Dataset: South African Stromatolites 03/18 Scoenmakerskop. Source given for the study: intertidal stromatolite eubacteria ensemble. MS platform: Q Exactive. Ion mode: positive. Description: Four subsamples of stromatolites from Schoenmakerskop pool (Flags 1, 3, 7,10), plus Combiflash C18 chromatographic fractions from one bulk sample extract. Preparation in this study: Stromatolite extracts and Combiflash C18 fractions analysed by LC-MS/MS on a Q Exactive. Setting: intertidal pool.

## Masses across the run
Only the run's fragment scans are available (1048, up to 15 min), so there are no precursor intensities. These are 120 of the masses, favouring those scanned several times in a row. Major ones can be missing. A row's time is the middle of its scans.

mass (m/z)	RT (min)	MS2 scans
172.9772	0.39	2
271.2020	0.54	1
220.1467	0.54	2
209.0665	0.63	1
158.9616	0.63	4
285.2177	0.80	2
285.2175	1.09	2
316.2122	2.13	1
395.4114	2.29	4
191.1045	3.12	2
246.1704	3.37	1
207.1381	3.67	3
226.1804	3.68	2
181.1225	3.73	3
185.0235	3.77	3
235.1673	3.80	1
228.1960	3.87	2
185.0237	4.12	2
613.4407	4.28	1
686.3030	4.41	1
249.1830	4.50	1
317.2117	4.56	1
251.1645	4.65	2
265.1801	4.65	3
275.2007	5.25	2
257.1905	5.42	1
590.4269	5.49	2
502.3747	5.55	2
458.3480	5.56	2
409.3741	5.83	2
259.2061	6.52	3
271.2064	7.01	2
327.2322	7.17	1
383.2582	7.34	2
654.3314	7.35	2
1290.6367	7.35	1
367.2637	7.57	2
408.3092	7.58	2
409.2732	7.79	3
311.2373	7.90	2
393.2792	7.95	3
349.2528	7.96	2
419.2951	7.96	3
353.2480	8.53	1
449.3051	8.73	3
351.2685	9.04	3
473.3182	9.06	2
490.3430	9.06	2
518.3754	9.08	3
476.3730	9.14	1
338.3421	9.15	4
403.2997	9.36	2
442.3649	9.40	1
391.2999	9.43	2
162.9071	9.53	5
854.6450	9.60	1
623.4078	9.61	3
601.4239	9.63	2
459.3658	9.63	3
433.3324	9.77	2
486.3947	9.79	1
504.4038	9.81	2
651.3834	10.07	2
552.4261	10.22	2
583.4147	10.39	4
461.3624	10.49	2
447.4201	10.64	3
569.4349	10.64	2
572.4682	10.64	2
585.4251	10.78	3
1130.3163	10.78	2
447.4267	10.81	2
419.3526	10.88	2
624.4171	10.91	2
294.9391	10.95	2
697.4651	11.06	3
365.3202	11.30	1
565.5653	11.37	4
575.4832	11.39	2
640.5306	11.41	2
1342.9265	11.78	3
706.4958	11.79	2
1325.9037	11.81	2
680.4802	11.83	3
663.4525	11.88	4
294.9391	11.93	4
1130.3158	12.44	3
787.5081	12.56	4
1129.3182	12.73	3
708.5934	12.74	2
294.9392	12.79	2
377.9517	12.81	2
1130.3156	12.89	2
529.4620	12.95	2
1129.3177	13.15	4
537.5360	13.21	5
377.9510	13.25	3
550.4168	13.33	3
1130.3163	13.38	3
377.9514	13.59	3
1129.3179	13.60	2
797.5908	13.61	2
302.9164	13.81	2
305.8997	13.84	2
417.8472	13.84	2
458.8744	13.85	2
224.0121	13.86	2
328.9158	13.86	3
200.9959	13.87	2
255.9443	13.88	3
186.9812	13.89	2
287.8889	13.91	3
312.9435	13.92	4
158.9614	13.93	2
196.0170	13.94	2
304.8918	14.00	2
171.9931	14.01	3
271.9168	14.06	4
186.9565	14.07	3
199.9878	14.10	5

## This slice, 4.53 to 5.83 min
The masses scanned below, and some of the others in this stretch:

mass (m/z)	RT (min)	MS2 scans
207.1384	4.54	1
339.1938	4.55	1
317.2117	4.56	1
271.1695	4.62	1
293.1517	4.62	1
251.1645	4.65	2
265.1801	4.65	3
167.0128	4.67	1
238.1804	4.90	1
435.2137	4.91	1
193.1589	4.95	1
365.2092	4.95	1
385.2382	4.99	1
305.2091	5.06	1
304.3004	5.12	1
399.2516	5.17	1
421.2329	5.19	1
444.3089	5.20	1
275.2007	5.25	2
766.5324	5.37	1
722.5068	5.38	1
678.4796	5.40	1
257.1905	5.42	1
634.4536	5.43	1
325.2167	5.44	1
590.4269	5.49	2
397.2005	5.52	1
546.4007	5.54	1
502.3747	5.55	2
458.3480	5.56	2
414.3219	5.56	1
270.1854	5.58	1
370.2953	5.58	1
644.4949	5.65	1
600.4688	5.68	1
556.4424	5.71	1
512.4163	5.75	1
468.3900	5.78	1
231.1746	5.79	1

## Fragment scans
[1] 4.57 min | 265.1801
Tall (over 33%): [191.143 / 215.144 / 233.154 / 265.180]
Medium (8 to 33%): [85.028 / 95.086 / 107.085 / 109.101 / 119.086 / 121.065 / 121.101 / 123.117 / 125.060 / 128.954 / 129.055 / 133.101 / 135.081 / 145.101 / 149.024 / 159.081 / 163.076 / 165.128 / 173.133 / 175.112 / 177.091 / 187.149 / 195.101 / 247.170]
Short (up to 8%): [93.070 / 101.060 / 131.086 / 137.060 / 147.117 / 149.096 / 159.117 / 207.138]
Likely formula C16H24O3 ([M+H]+, ion C16H25O3+). (p = 0.82).
Assigned peaks:
85.028: C4H5O2+ (loss of C12H20O)
93.070: C7H9+ (loss of C9H16O3)
95.086: C7H11+ (loss of C9H14O3)
101.060: C5H9O2+ (loss of C11H16O)
107.085: C8H11+ (loss of C8H14O3)
109.101: C8H13+ (loss of C8H12O3)
119.086: C9H11+ (loss of C7H14O3)
121.065: C8H9O+ (loss of C8H16O2)
121.101: C9H13+ (loss of C7H12O3)
123.117: C9H15+ (loss of C7H10O3)
125.060: C7H9O2+ (loss of C9H16O)
129.055: C6H9O3+ (loss of C10H16)
131.086: C10H11+ (loss of C6H14O3)
133.101: C10H13+ (loss of C6H12O3)
135.081: C9H11O+ (loss of C7H14O2)
137.060: C8H9O2+ (loss of C8H16O)
145.101: C11H13+ (loss of C5H12O3)
147.117: C11H15+ (loss of C5H10O3)
149.096: C10H13O+ (loss of C6H12O2)
159.117: C12H15+ (loss of C4H10O3)
163.076: C10H11O2+ (loss of C6H14O)
165.128: C11H17O+ (loss of C5H8O2)
173.133: C13H17+ (loss of C3H8O3)
175.112: C12H15O+ (loss of C4H10O2)
177.091: C11H13O2+ (loss of C5H12O)
187.149: C14H19+ (loss of C2H6O3)
191.143: C13H19O+ (loss of C3H6O2)
195.101: C11H15O3+ (loss of C5H10)
207.138: C13H19O2+ (loss of C3H6O)
215.144: C15H19O+
233.154: C15H21O2+ (loss of CH4O)
247.170: C16H23O2+ (loss of H2O)
265.180: C16H25O3+ precursor

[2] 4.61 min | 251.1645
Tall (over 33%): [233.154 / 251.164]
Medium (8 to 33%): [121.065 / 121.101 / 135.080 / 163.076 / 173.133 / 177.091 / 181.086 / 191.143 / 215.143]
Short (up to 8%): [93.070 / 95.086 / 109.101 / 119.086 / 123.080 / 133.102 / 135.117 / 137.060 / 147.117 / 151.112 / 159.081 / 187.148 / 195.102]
Likely formula C15H22O3 ([M+H]+, ion C15H23O3+). (p = 0.94). Likely class: Prenol lipids.
Assigned peaks:
93.070: C7H9+ (loss of C8H14O3)
95.086: C7H11+ (loss of C8H12O3)
109.101: C8H13+ (loss of C7H10O3)
119.086: C9H11+ (loss of C6H12O3)
121.065: C8H9O+ (loss of C7H14O2)
121.101: C9H13+ (loss of C6H10O3)
123.080: C8H11O+ (loss of C7H12O2)
133.102: C10H13+ (loss of C5H10O3)
135.080: C9H11O+ (loss of C6H12O2)
135.117: C10H15+ (loss of C5H8O3)
137.060: C8H9O2+ (loss of C7H14O)
147.117: C11H15+ (loss of C4H8O3)
151.112: C10H15O+ (loss of C5H8O2)
163.076: C10H11O2+ (loss of C5H12O)
173.133: C13H17+ (loss of C2H6O3)
177.091: C11H13O2+ (loss of C4H10O)
181.086: C10H13O3+ (loss of C5H10)
187.148: C14H19+ (loss of CH2O2 + H2O)
191.143: C13H19O+ (loss of C2H4O2)
195.102: C11H15O3+ (loss of C4H8)
215.143: C15H19O+ (loss of 2 H2O)
233.154: C15H21O2+ (loss of H2O)
251.164: C15H23O3+ precursor

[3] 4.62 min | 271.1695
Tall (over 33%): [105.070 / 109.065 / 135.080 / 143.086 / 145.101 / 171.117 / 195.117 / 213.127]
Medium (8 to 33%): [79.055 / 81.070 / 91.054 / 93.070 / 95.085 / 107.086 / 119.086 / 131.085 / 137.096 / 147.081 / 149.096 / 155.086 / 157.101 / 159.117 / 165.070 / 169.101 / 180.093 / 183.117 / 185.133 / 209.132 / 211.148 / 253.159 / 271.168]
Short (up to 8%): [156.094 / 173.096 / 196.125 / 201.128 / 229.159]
The ion is C18H23O2+. (p = 0.99).
Assigned peaks:
79.055: C6H7+ (loss of C12H16O2)
81.070: C6H9+ (loss of C12H14O2)
91.054: C7H7+ (loss of C11H16O2)
93.070: C7H9+ (loss of C11H14O2)
95.085: C7H11+ (loss of C11H12O2)
105.070: C8H9+ (loss of C10H14O2)
107.086: C8H11+ (loss of C10H12O2)
109.065: C7H9O+ (loss of C11H14O)
119.086: C9H11+ (loss of C9H12O2)
131.085: C10H11+ (loss of C8H12O2)
135.080: C9H11O+ (loss of C9H12O)
137.096: C9H13O+ (loss of C9H10O)
143.086: C11H11+ (loss of C7H12O2)
145.101: C11H13+ (loss of C7H10O2)
147.081: C10H11O+ (loss of C8H12O)
149.096: C10H13O+ (loss of C8H10O)
155.086: C12H11+ (loss of C6H12O2)
157.101: C12H13+ (loss of C6H10O2)
159.117: C12H15+ (loss of C6H8O2)
169.101: C13H13+ (loss of C5H10O2)
171.117: C13H15+ (loss of C5H8O2)
173.096: C12H13O+ (loss of C6H10O)
180.093: C14H12+•
183.117: C14H15+ (loss of C4H8O2)
185.133: C14H17+ (loss of C4H6O2)
195.117: C15H15+ (loss of C3H8O2)
201.128: C14H17O+ (loss of C4H6O)
211.148: C16H19+ (loss of C2H4O2)
213.127: C15H17O+ (loss of C3H6O)
229.159: C16H21O+ (loss of C2H2O)
253.159: C18H21O+ (loss of H2O)
271.168: C18H23O2+ precursor

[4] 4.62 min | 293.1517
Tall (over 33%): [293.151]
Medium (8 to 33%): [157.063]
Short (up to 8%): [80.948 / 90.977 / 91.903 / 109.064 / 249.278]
The ion is C18H22NaO2+. This ion alone may not settle the call.

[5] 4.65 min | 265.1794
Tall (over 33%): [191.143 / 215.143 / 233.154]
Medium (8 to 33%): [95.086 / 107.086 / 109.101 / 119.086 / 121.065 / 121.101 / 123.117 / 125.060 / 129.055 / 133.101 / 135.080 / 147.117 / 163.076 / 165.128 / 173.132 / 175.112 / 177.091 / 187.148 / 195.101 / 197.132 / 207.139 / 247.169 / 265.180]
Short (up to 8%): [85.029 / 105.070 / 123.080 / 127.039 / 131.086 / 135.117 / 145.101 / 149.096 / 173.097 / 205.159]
Likely formula C16H24O3 ([M+H]+, ion C16H25O3+). (p = 0.84).
Assigned peaks:
85.029: C4H5O2+ (loss of C12H20O)
95.086: C7H11+ (loss of C9H14O3)
105.070: C8H9+ (loss of C8H16O3)
107.086: C8H11+ (loss of C8H14O3)
109.101: C8H13+ (loss of C8H12O3)
119.086: C9H11+ (loss of C7H14O3)
121.065: C8H9O+ (loss of C8H16O2)
121.101: C9H13+ (loss of C7H12O3)
123.080: C8H11O+ (loss of C8H14O2)
123.117: C9H15+ (loss of C7H10O3)
125.060: C7H9O2+ (loss of C9H16O)
127.039: C6H7O3+ (loss of C10H18)
129.055: C6H9O3+ (loss of C10H16)
131.086: C10H11+ (loss of C6H14O3)
133.101: C10H13+ (loss of C6H12O3)
135.080: C9H11O+ (loss of C7H14O2)
135.117: C10H15+ (loss of C6H10O3)
145.101: C11H13+ (loss of C5H12O3)
147.117: C11H15+ (loss of C5H10O3)
149.096: C10H13O+ (loss of C6H12O2)
163.076: C10H11O2+ (loss of C6H14O)
165.128: C11H17O+ (loss of C5H8O2)
173.132: C13H17+ (loss of C3H8O3)
175.112: C12H15O+ (loss of C4H10O2)
177.091: C11H13O2+ (loss of C5H12O)
187.148: C14H19+ (loss of C2H6O3)
191.143: C13H19O+ (loss of C3H6O2)
195.101: C11H15O3+ (loss of C5H10)
197.132: C15H17+
205.159: C14H21O+ (loss of C2H4O2)
207.139: C13H19O2+ (loss of C3H6O)
215.143: C15H19O+
233.154: C15H21O2+ (loss of CH4O)
247.169: C16H23O2+ (loss of H2O)
265.180: C16H25O3+ precursor

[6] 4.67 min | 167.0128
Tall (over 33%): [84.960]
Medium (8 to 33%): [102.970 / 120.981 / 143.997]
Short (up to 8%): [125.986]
Reads as inorganic or metal-containing ion. (p = 0.80)

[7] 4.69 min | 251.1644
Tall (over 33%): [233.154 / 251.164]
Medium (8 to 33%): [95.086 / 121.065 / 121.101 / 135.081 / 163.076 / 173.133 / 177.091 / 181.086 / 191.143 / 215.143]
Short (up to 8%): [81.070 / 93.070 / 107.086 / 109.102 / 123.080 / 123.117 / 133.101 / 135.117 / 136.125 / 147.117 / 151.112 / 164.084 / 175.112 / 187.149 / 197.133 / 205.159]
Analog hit: 2-(6-hydroxy-6-methyloctyl)-2H-furan-5-one | CCC(C)(O)CCCCCC1C=CC(=O)O1 | [M+H-H2O]+ | delta +42.0106 | +C2H2O. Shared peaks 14, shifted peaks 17. That gives C15H23O3+. Treat the relationship as a lead only.
Assigned peaks:
81.070: C6H9+ (loss of C9H14O3)
93.070: C7H9+ (loss of C8H14O3)
95.086: C7H11+ (loss of C8H12O3)
107.086: C8H11+ (loss of C7H12O3)
109.102: C8H13+ (loss of C7H10O3)
121.065: C8H9O+ (loss of C7H14O2)
121.101: C9H13+ (loss of C6H10O3)
123.080: C8H11O+ (loss of C7H12O2)
123.117: C9H15+ (loss of C6H8O3)
133.101: C10H13+ (loss of C5H10O3)
135.081: C9H11O+ (loss of C6H12O2)
135.117: C10H15+ (loss of C5H8O3)
147.117: C11H15+ (loss of C4H8O3)
151.112: C10H15O+ (loss of C5H8O2)
163.076: C10H11O2+ (loss of C5H12O)
173.133: C13H17+ (loss of C2H6O3)
175.112: C12H15O+ (loss of C3H8O2)
177.091: C11H13O2+ (loss of C4H10O)
181.086: C10H13O3+ (loss of C5H10)
191.143: C13H19O+ (loss of C2H4O2)
205.159: C14H21O+ (loss of CH2O2)
215.143: C15H19O+ (loss of 2 H2O)
233.154: C15H21O2+ (loss of H2O)
251.164: C15H23O3+ precursor

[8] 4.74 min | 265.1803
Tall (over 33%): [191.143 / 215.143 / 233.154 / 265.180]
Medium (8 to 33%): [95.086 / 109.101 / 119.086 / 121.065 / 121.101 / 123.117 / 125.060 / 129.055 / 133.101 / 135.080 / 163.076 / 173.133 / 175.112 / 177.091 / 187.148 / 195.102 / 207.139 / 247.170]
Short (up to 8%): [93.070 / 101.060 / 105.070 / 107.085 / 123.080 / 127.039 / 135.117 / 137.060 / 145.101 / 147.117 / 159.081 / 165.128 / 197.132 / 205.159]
Likely formula C16H24O3 ([M+H]+, ion C16H25O3+). (p = 0.84).
Assigned peaks:
93.070: C7H9+ (loss of C9H16O3)
95.086: C7H11+ (loss of C9H14O3)
101.060: C5H9O2+ (loss of C11H16O)
105.070: C8H9+ (loss of C8H16O3)
107.085: C8H11+ (loss of C8H14O3)
109.101: C8H13+ (loss of C8H12O3)
119.086: C9H11+ (loss of C7H14O3)
121.065: C8H9O+ (loss of C8H16O2)
121.101: C9H13+ (loss of C7H12O3)
123.080: C8H11O+ (loss of C8H14O2)
123.117: C9H15+ (loss of C7H10O3)
125.060: C7H9O2+ (loss of C9H16O)
127.039: C6H7O3+ (loss of C10H18)
129.055: C6H9O3+ (loss of C10H16)
133.101: C10H13+ (loss of C6H12O3)
135.080: C9H11O+ (loss of C7H14O2)
135.117: C10H15+ (loss of C6H10O3)
137.060: C8H9O2+ (loss of C8H16O)
145.101: C11H13+ (loss of C5H12O3)
147.117: C11H15+ (loss of C5H10O3)
163.076: C10H11O2+ (loss of C6H14O)
165.128: C11H17O+ (loss of C5H8O2)
173.133: C13H17+ (loss of C3H8O3)
175.112: C12H15O+ (loss of C4H10O2)
177.091: C11H13O2+ (loss of C5H12O)
187.148: C14H19+ (loss of C2H6O3)
191.143: C13H19O+ (loss of C3H6O2)
195.102: C11H15O3+ (loss of C5H10)
197.132: C15H17+
205.159: C14H21O+ (loss of C2H4O2)
207.139: C13H19O2+ (loss of C3H6O)
215.143: C15H19O+
233.154: C15H21O2+ (loss of CH4O)
247.170: C16H23O2+ (loss of H2O)
265.180: C16H25O3+ precursor

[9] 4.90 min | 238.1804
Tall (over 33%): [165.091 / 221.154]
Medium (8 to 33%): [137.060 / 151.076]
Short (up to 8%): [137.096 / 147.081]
The ion is C14H24NO2+. (p = 1.00).
Assigned peaks:
137.060: C8H9O2+ (loss of C6H15N)
137.096: C9H13O+ (loss of C5H11NO)
151.076: C9H11O2+ (loss of C5H13N)
165.091: C10H13O2+ (loss of C4H11N)
221.154: C14H21O2+ (loss of NH3)

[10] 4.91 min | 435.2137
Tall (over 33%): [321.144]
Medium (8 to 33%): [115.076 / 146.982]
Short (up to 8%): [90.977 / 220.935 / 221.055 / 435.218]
Likely formula C18H37O8P ([M+Na]+, ion C18H37NaO8P+). (p = 0.98).
Candidates for C18H37O8P [M+Na]+, with the chance of each:
bis(2-butoxyethyl) 2-(4-oxobutoxy)ethyl phosphate, CCCCOCCOP(=O)(OCCOCCCC)OCCOCCCC=O (11%)
CCCCOCCOP(=O)(OCCOCCCC)OCCOC(=O)CCC (in silico) (8%)
CCCCOCCOP(=O)(OCCOCCCC)OCCOC(=O)C(C)C (in silico) (3%)
not listed (78%)
Assigned peaks:
115.076: C6H11O2+
146.982: C2H5NaO4P+
221.055: C6H15NaO5P+
321.144: C12H27NaO6P+ (loss of C6H10O2)

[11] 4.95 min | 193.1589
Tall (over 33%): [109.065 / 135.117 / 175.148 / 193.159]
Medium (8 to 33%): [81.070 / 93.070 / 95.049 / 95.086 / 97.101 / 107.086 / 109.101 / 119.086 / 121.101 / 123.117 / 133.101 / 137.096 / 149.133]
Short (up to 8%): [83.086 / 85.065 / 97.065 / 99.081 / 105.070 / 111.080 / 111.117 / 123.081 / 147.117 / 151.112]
The ion is C13H21O+. (p = 1.00).
Candidates for C13H20O [M+H]+, with the chance of each:
Ionone, CC(=O)C=CC1C(C)=CCCC1(C)C (39%)
pseudoionone, CC(=O)C=CC=C(C)CCC=C(C)C (10%)
7-methyl-4-propan-2-yl-1,3,3a,4,5,7a-hexahydroinden-2-one, CC1=CCC(C(C)C)C2CC(=O)CC12 (4%)
not listed (47%)
Assigned peaks:
81.070: C6H9+ (loss of C7H12O)
83.086: C6H11+ (loss of C7H10O)
85.065: C5H9O+ (loss of C8H12)
93.070: C7H9+ (loss of C6H12O)
95.049: C6H7O+ (loss of C7H14)
95.086: C7H11+ (loss of C6H10O)
97.065: C6H9O+ (loss of C7H12)
97.101: C7H13+ (loss of C6H8O)
99.081: C6H11O+ (loss of C7H10)
105.070: C8H9+ (loss of C5H12O)
107.086: C8H11+ (loss of C5H10O)
109.065: C7H9O+ (loss of C6H12)
109.101: C8H13+ (loss of C5H8O)
111.080: C7H11O+ (loss of C6H10)
111.117: C8H15+ (loss of C5H6O)
119.086: C9H11+ (loss of C4H10O)
121.101: C9H13+ (loss of C4H8O)
123.081: C8H11O+ (loss of C5H10)
123.117: C9H15+ (loss of C4H6O)
133.101: C10H13+ (loss of C3H8O)
135.117: C10H15+ (loss of C3H6O)
137.096: C9H13O+ (loss of C4H8)
147.117: C11H15+ (loss of C2H6O)
149.133: C11H17+ (loss of C2H4O)
151.112: C10H15O+ (loss of C3H6)
175.148: C13H19+ (loss of H2O)
193.159: C13H21O+ precursor

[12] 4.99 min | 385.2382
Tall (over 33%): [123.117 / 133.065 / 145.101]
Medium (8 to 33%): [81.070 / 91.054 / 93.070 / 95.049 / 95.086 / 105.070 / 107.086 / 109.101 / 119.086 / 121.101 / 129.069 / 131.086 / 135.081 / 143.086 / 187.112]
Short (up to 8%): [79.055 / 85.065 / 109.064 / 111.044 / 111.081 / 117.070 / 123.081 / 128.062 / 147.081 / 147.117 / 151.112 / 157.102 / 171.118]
The ion is C24H33O4+. (p = 1.00).
Candidates, with the chance of each:
Etynodiol diacetate, C#CC1(OC(C)=O)CCC2C3CCC4=CC(OC(C)=O)CCC4C3CCC21C as [M+H]+ (19%)
Macrolactin A, CC1CCCC=CC=CC(O)CC(O)CC=CC=CC(O)CC=CC=CC(=O)O1 as [M+H-H2O]+ (7%)
CC(C=CC1=C(C)CCCC1(C)C)=CC=CC(C)=CCOC(=O)C=CC(=O)O as [M+H]+ (4%)
not listed (70%)
Assigned peaks:
79.055: C6H7+
81.070: C6H9+
85.065: C5H9O+
91.054: C7H7+
93.070: C7H9+
95.049: C6H7O+
95.086: C7H11+
105.070: C8H9+
107.086: C8H11+
109.064: C7H9O+
109.101: C8H13+
111.044: C6H7O2+
111.081: C7H11O+
117.070: C9H9+
119.086: C9H11+
121.101: C9H13+
123.081: C8H11O+
123.117: C9H15+
129.069: C10H9+
131.086: C10H11+
133.065: C9H9O+
135.081: C9H11O+
143.086: C11H11+
145.101: C11H13+
147.081: C10H11O+
147.117: C11H15+
151.112: C10H15O+
157.102: C12H13+
171.118: C13H15+
187.112: C13H15O+ (loss of C11H18O3)

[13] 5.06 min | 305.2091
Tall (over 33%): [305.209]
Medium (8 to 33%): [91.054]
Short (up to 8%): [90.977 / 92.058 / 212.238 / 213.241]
The ion is C17H30NaO3+. This ion alone may not settle the call.

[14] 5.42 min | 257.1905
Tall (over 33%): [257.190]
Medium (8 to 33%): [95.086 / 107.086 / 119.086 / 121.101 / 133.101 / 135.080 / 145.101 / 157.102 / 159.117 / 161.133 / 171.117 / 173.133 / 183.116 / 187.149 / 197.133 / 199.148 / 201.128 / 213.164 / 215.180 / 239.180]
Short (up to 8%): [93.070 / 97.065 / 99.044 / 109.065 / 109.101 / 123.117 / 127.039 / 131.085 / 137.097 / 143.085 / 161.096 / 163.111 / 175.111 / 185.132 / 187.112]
The ion is C18H25O+. (p = 1.00). Likely class: Prenol lipids.
Assigned peaks:
93.070: C7H9+ (loss of C11H16O)
95.086: C7H11+ (loss of C11H14O)
97.065: C6H9O+ (loss of C12H16)
107.086: C8H11+ (loss of C10H14O)
109.065: C7H9O+ (loss of C11H16)
109.101: C8H13+ (loss of C10H12O)
119.086: C9H11+ (loss of C9H14O)
121.101: C9H13+ (loss of C9H12O)
123.117: C9H15+ (loss of C9H10O)
131.085: C10H11+ (loss of C8H14O)
133.101: C10H13+ (loss of C8H12O)
135.080: C9H11O+ (loss of C9H14)
137.097: C9H13O+ (loss of C9H12)
143.085: C11H11+ (loss of C7H14O)
145.101: C11H13+ (loss of C7H12O)
157.102: C12H13+ (loss of C6H12O)
159.117: C12H15+ (loss of C6H10O)
161.096: C11H13O+ (loss of C7H12)
161.133: C12H17+ (loss of C6H8O)
163.111: C11H15O+ (loss of C7H10)
171.117: C13H15+ (loss of C5H10O)
173.133: C13H17+ (loss of C5H8O)
175.111: C12H15O+ (loss of C6H10)
183.116: C14H15+ (loss of C4H10O)
185.132: C14H17+ (loss of C4H8O)
187.112: C13H15O+ (loss of C5H10)
187.149: C14H19+ (loss of C4H6O)
197.133: C15H17+ (loss of C3H8O)
199.148: C15H19+ (loss of C3H6O)
201.128: C14H17O+ (loss of C4H8)
213.164: C16H21+ (loss of C2H4O)
215.180: C16H23+ (loss of C2H2O)
239.180: C18H23+ (loss of H2O)
257.190: C18H25O+ precursor

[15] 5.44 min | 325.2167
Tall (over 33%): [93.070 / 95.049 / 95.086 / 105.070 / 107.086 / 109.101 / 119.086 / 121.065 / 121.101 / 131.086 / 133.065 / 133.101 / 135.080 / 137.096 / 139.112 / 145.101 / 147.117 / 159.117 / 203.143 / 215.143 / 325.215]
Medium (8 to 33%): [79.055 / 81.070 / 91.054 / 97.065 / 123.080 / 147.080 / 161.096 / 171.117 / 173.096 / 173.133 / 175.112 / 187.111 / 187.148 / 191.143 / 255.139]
The ion is C22H29O2+. (p = 1.00).
Assigned peaks:
79.055: C6H7+
81.070: C6H9+
91.054: C7H7+
93.070: C7H9+
95.049: C6H7O+
95.086: C7H11+
97.065: C6H9O+
105.070: C8H9+
107.086: C8H11+
109.101: C8H13+
119.086: C9H11+
121.065: C8H9O+
121.101: C9H13+
123.080: C8H11O+
131.086: C10H11+ (loss of C12H18O2)
133.065: C9H9O+ (loss of C13H20O)
133.101: C10H13+ (loss of C12H16O2)
135.080: C9H11O+ (loss of C13H18O)
137.096: C9H13O+ (loss of C13H16O)
139.112: C9H15O+ (loss of C13H14O)
145.101: C11H13+ (loss of C11H16O2)
147.080: C10H11O+ (loss of C12H18O)
147.117: C11H15+ (loss of C11H14O2)
159.117: C12H15+ (loss of C10H14O2)
161.096: C11H13O+ (loss of C11H16O)
171.117: C13H15+ (loss of C9H14O2)
173.096: C12H13O+ (loss of C10H16O)
173.133: C13H17+ (loss of C9H12O2)
175.112: C12H15O+ (loss of C10H14O)
187.111: C13H15O+ (loss of C9H14O)
187.148: C14H19+ (loss of C8H10O2)
191.143: C13H19O+ (loss of C9H10O)
203.143: C14H19O+ (loss of C8H10O)
215.143: C15H19O+ (loss of C7H10O)
255.139: C17H19O2+ (loss of C5H10)
325.215: C22H29O2+ precursor

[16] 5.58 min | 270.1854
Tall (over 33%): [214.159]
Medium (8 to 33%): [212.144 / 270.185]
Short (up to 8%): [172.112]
Likely formula C18H23NO ([M+H]+, ion C18H24NO+). (p = 0.88).
Assigned peaks:
172.112: C12H14N+ (loss of C6H10O)
212.144: C15H18N+ (loss of C3H6O)
214.159: C15H20N+ (loss of C3H4O)
270.185: C18H24NO+ precursor

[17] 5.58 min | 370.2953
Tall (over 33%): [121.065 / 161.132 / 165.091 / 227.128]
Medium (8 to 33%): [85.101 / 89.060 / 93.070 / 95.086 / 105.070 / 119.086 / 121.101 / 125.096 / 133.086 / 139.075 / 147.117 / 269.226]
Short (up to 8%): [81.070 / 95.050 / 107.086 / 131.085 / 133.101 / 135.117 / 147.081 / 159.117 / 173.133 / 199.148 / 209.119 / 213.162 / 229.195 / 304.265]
Likely formula C21H36O4 ([M+NH4]+, ion C21H40NO4+). (p = 0.94). Likely class: Phenol ethers.
Candidates for C21H36O4 [M+NH4]+, with the chance of each:
CCCCCCC(C)(C)c1ccc(OCCOCCOCCO)cc1 (29%)
not listed (71%)
Assigned peaks:
81.070: C6H9+
85.101: C6H13+
93.070: C7H9+
95.050: C6H7O+
95.086: C7H11+
105.070: C8H9+
107.086: C8H11+
119.086: C9H11+
121.065: C8H9O+
121.101: C9H13+
125.096: C8H13O+
131.085: C10H11+
133.101: C10H13+
135.117: C10H15+
139.075: C8H11O2+
147.081: C10H11O+
147.117: C11H15+
159.117: C12H15+
161.132: C12H17+
165.091: C10H13O2+
173.133: C13H17+
199.148: C15H19+
227.128: C12H19O4+ (loss of C9H21N)
269.226: C20H29+

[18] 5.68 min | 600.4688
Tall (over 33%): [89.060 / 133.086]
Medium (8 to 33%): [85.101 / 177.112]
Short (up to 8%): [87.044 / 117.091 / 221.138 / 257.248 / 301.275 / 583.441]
Likely formula C30H62O10 ([M+NH4]+, ion C30H66NO10+). (p = 0.96). Likely class: Organooxygen compounds.
Candidates for C30H62O10 [M+NH4]+, with the chance of each:
CCCCCCCCCCOCC(C)OCC(C)OCCOCCOCCOCCOCCOCCOCCO (51%)
Polidocanol, CCCCCCCCCCCCOCCOCCOCCOCCOCCOCCOCCOCCOCCO (3%)
not listed (46%)
Assigned peaks:
85.101: C6H13+
87.044: C4H7O2+
89.060: C4H9O2+
117.091: C6H13O2+
133.086: C6H13O3+
177.112: C8H17O4+
221.138: C10H21O5+
257.248: C16H33O2+
301.275: C18H37O3+
583.441: C30H63O10+ (loss of NH3)

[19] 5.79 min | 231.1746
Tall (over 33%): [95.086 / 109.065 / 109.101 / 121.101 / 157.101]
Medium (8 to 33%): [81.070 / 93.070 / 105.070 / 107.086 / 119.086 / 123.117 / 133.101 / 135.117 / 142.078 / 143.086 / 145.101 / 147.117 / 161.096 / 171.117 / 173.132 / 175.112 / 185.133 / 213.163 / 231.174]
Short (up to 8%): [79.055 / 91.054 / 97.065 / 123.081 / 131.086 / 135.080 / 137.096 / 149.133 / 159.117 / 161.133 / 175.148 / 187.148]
The ion is C16H23O+. (p = 1.00).
Assigned peaks:
79.055: C6H7+ (loss of C10H16O)
81.070: C6H9+ (loss of C10H14O)
91.054: C7H7+ (loss of C9H16O)
93.070: C7H9+ (loss of C9H14O)
95.086: C7H11+ (loss of C9H12O)
97.065: C6H9O+ (loss of C10H14)
105.070: C8H9+ (loss of C8H14O)
107.086: C8H11+ (loss of C8H12O)
109.065: C7H9O+ (loss of C9H14)
109.101: C8H13+ (loss of C8H10O)
119.086: C9H11+ (loss of C7H12O)
121.101: C9H13+ (loss of C7H10O)
123.081: C8H11O+ (loss of C8H12)
123.117: C9H15+ (loss of C7H8O)
131.086: C10H11+ (loss of C6H12O)
133.101: C10H13+ (loss of C6H10O)
135.080: C9H11O+ (loss of C7H12)
135.117: C10H15+ (loss of C6H8O)
137.096: C9H13O+ (loss of C7H10)
142.078: C11H10+•
143.086: C11H11+ (loss of C5H12O)
145.101: C11H13+ (loss of C5H10O)
147.117: C11H15+ (loss of C5H8O)
149.133: C11H17+ (loss of C5H6O)
157.101: C12H13+ (loss of C4H10O)
159.117: C12H15+ (loss of C4H8O)
161.096: C11H13O+ (loss of C5H10)
161.133: C12H17+ (loss of C4H6O)
171.117: C13H15+ (loss of C3H8O)
173.132: C13H17+ (loss of C3H6O)
175.112: C12H15O+ (loss of C4H8)
175.148: C13H19+ (loss of C3H4O)
185.133: C14H17+ (loss of C2H6O)
187.148: C14H19+ (loss of C2H4O)
213.163: C16H21+ (loss of H2O)
231.174: C16H23O+ precursor

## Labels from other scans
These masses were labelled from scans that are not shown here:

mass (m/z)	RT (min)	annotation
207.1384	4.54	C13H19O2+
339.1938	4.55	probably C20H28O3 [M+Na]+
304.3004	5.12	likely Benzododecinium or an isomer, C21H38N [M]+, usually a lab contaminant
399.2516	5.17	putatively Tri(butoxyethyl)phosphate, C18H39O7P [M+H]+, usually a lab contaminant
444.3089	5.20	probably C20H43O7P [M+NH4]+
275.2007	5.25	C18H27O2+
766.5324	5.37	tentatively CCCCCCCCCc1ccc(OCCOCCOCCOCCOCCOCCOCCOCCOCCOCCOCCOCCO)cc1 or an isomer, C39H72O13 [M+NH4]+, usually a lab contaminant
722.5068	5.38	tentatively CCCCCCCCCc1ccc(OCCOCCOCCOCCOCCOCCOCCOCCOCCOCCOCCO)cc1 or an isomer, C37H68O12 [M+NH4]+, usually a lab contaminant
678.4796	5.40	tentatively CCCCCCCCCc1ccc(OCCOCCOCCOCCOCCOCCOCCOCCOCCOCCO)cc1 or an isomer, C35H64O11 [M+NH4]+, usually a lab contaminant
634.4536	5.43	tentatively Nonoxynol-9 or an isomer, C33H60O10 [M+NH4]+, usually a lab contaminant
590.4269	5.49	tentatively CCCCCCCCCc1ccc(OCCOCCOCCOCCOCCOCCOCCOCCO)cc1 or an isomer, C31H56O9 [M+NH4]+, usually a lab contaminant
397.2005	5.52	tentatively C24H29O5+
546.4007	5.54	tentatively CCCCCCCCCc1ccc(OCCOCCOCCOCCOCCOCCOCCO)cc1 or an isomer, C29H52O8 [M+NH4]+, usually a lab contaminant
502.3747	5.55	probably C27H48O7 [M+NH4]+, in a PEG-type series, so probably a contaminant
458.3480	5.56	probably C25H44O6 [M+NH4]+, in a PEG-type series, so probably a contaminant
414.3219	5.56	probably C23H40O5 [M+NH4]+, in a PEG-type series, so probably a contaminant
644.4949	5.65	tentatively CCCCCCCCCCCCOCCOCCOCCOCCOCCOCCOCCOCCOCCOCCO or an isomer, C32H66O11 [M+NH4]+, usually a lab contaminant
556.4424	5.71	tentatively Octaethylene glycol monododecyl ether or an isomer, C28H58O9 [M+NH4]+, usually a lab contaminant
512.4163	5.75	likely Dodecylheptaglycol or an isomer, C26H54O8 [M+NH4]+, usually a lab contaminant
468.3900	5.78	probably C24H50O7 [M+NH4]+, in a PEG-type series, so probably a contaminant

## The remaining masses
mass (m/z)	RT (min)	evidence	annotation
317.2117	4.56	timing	probably [M+H]+ of the molecule that gives 339.1938 (C20H28O3)
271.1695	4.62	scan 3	C18H23O2+
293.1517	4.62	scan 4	probably C18H22NaO2+
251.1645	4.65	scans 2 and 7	probably C15H22O3 [M+H]+
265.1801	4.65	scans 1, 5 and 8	probably C16H24O3 [M+H]+
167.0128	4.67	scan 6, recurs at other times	probably an inorganic or metal-containing ion (perhaps background, or a peak's tail)
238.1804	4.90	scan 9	C14H24NO2+
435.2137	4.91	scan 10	probably C18H37O8P [M+Na]+
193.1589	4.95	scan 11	C13H21O+
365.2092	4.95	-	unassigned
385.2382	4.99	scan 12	C24H33O4+
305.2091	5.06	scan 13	probably C17H30NaO3+
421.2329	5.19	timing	probably [M+Na]+ of the molecule that gives 399.2516 (putatively Tri(butoxyethyl)phosphate), usually a lab contaminant
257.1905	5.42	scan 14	C18H25O+
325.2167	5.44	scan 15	C22H29O2+
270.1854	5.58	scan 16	probably C18H23NO [M+H]+
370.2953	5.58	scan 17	probably C21H36O4 [M+NH4]+, in a PEG-type series, so probably a contaminant
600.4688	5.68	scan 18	probably C30H62O10 [M+NH4]+, in a PEG-type series, so probably a contaminant
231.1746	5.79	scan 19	C16H23O+

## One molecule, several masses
- At 4.55 min, 2 masses probably come from one molecule, C20H28O3: 339.1938 [M+Na]+ and 317.2117 [M+H]+.
- At 5.17 min, 2 masses probably come from one molecule, putatively Tri(butoxyethyl)phosphate (C18H39O7P), usually a lab contaminant: 399.2516 [M+H]+ and 421.2329 [M+Na]+.